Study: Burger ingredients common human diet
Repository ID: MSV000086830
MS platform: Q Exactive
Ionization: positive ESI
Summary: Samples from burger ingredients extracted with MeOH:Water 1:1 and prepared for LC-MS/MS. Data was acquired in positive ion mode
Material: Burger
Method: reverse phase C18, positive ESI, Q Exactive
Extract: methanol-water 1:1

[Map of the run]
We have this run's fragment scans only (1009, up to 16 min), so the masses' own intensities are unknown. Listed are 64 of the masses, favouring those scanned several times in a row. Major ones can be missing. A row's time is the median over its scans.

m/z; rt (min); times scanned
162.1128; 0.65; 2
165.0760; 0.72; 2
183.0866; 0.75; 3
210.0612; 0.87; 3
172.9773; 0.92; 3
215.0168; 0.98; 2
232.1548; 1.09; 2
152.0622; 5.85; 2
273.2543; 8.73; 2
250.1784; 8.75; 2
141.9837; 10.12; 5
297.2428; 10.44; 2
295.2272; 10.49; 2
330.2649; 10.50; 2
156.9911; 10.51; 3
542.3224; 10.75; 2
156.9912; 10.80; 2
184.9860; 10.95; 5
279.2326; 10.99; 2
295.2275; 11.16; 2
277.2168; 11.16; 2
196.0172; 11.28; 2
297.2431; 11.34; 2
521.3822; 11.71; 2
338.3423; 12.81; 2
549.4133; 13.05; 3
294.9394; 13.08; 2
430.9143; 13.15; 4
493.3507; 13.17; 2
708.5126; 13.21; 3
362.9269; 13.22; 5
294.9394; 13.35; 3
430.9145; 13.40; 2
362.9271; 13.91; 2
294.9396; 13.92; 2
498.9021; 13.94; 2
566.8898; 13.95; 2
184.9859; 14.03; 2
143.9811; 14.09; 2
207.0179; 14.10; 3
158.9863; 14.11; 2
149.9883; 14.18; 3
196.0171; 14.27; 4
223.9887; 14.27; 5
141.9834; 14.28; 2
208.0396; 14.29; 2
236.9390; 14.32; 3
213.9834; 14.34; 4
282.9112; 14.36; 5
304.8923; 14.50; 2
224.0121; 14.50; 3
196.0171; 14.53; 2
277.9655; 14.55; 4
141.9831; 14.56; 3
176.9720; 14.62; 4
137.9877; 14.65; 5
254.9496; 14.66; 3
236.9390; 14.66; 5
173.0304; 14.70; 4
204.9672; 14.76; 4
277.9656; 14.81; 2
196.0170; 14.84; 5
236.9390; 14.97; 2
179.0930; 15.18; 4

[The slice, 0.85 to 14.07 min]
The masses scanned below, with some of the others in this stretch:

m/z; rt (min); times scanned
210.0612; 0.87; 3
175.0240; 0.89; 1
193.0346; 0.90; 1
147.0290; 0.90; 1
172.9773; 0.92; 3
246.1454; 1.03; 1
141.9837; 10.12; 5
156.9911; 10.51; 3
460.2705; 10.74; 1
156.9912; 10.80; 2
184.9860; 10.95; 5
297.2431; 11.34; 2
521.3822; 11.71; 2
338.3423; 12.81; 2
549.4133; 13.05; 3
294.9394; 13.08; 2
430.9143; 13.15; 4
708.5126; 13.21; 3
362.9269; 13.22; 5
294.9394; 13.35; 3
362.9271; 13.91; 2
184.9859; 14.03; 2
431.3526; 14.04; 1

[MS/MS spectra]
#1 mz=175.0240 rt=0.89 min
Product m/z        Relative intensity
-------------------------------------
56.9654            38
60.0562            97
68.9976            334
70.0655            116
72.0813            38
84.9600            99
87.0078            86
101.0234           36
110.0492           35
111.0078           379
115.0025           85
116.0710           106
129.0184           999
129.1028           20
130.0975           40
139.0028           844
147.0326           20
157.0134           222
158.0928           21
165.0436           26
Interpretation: Precursor ion composition C6H7O6+; no structure assigned.
Fragment ions:
157.0134 C6H5O5+
129.0184 C5H5O4+
115.0025 C4H3O4+
111.0078 C5H3O3+
87.0078 C3H3O3+
68.9976 C3HO2+

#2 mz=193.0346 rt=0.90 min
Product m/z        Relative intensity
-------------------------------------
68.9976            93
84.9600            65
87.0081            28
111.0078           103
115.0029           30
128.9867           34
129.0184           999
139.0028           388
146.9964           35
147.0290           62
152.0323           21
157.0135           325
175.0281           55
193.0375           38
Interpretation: Neutral formula C6H8O7 ([M+H]+); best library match Citric acid, SMILES O=C(O)CC(O)(CC(=O)O)C(=O)O. Class: Organic acids and derivatives / Carboxylic acids and derivatives.
Fragment ions:
157.0135 C6H5O5+
147.0290 C5H7O5+
129.0184 C5H5O4+
115.0029 C4H3O4+
111.0078 C5H3O3+
68.9976 C3HO2+

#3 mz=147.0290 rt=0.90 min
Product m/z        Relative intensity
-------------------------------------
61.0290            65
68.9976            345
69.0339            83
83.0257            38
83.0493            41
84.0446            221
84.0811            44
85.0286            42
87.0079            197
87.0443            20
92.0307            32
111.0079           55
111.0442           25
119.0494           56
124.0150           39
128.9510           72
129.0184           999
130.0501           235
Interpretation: The ion is C5H7O5+. Possibly formed in the source.
Fragment ions:
129.0184 C5H5O4+
111.0079 C5H3O3+
87.0079 C3H3O3+
85.0286 C4H5O2+
69.0339 C4H5O+
68.9976 C3HO2+
61.0290 C2H5O2+

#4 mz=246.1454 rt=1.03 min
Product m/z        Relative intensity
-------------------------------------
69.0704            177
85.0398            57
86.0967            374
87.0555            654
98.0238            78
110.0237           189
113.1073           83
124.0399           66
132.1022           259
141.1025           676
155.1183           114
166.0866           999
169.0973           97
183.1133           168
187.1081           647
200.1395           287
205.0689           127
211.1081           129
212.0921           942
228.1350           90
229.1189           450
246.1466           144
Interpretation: Likely formula C10H19N3O4 ([M+H]+, ion C10H20N3O4+). Class: Carboxylic acids and derivatives.
Structure candidates for C10H19N3O4 [M+H]+, most likely first:
Asparaginyl-Isoleucine, CCC(C)C(NC(=O)C(N)CC(N)=O)C(=O)O (18%)
Asn-Leu, CC(C)CC(NC(=O)C(N)CC(N)=O)C(=O)O (4%)
not listed (78%)
Fragment ions:
246.1466 C10H20N3O4+ (precursor)
229.1189 C10H17N2O4+
228.1350 C10H18N3O3+
211.1081 C10H15N2O3+
200.1395 C9H18N3O2+
187.1081 C8H15N2O3+
183.1133 C9H15N2O2+
169.0973 C8H13N2O2+
166.0866 C9H12NO2+
155.1183 C8H15N2O+
141.1025 C7H13N2O+
132.1022 C6H14NO2+
124.0399 C6H6NO2+
113.1073 C6H13N2+
110.0237 C5H4NO2+
98.0238 C4H4NO2+
87.0555 C3H7N2O+
86.0967 C5H12N+
85.0398 C3H5N2O+
69.0704 C5H9+

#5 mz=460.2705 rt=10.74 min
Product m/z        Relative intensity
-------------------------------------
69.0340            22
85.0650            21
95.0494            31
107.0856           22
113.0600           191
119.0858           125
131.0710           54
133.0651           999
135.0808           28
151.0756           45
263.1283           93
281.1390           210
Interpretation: Best ion formula, uncertain: C26H38NO6+.
Fragment ions:
281.1390 C15H21O5+
263.1283 C15H19O4+
151.0756 C9H11O2+
133.0651 C9H9O+
131.0710 C6H11O3+
119.0858 C9H11+
113.0600 C6H9O2+

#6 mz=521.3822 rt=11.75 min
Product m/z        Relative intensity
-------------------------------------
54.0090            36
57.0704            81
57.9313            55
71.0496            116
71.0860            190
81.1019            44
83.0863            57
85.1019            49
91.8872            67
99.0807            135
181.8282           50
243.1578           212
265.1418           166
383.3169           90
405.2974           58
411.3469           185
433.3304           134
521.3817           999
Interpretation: Best ion formula, uncertain: C29H54NaO6+.
Fragment ions:
521.3817 C29H54NaO6+ (precursor)
433.3304 C25H46NaO4+
411.3469 C25H47O4+
405.2974 C23H42NaO4+
383.3169 C23H43O4+
265.1418 C13H22NaO4+
243.1578 C11H24NaO4+
99.0807 C6H11O+
85.1019 C6H13+
83.0863 C6H11+
71.0860 C5H11+
71.0496 C4H7O+
57.0704 C4H9+

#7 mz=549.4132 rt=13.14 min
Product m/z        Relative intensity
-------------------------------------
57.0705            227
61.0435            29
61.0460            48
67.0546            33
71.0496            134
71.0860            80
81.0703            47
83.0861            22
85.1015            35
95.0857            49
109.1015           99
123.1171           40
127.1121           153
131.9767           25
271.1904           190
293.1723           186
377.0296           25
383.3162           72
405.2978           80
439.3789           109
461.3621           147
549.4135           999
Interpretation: Best ion formula, uncertain: C31H58NaO6+.
Fragment ions:
549.4135 C31H58NaO6+ (precursor)
439.3789 C27H51O4+
405.2978 C23H42NaO4+
383.3162 C23H43O4+
293.1723 C15H26NaO4+
271.1904 C15H27O4+
127.1121 C8H15O+
123.1171 C9H15+
109.1015 C8H13+
95.0857 C7H11+
85.1015 C6H13+
83.0861 C6H11+
81.0703 C6H9+
71.0860 C5H11+
71.0496 C4H7O+
67.0546 C5H7+
57.0705 C4H9+

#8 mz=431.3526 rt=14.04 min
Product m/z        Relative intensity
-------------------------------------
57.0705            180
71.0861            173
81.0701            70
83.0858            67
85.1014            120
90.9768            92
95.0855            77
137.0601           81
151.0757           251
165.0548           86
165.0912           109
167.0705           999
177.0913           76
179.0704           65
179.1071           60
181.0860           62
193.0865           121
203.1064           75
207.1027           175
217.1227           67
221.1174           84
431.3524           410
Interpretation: The ion is C28H47O3+. Class: Prenol lipids.
Fragment ions:
431.3524 C28H47O3+ (precursor)
221.1174 C13H17O3+
217.1227 C14H17O2+
207.1027 C12H15O3+
203.1064 C13H15O2+
193.0865 C11H13O3+
181.0860 C10H13O3+
179.1071 C11H15O2+
179.0704 C10H11O3+
177.0913 C11H13O2+
167.0705 C9H11O3+
165.0912 C10H13O2+
165.0548 C9H9O3+
151.0757 C9H11O2+
137.0601 C8H9O2+
95.0855 C7H11+
85.1014 C6H13+
83.0858 C6H11+
81.0701 C6H9+
71.0861 C5H11+
57.0705 C4H9+

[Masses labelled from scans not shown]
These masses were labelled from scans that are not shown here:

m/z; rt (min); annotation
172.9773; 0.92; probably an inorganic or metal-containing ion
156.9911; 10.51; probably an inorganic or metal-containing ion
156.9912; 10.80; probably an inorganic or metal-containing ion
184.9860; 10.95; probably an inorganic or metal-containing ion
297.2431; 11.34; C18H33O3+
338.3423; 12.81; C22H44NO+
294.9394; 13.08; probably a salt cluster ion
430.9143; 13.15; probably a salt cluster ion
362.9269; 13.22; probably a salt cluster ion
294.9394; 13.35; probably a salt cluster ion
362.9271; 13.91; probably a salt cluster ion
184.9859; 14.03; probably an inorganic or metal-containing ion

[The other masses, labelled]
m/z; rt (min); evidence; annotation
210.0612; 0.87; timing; probably [M+NH4]+ of the molecule that gives 193.0346 (putatively Citric acid)
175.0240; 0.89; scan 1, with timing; probably [M+H-H2O]+ of the molecule that gives 193.0346 (putatively Citric acid)
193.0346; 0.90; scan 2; putatively Citric acid, C6H8O7 [M+H]+
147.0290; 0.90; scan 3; C5H7O5+
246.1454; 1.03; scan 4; probably C10H19N3O4 [M+H]+
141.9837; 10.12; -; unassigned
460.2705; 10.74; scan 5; tentatively C26H38NO6+
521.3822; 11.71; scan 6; tentatively C29H54NaO6+
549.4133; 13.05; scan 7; tentatively C31H58NaO6+
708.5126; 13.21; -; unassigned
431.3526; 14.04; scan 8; C28H47O3+

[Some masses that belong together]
- At 0.90 min, 3 masses probably come from one molecule, putatively Citric acid (C6H8O7): 193.0346 [M+H]+, 210.0612 [M+NH4]+ and 175.0240 [M+H-H2O]+.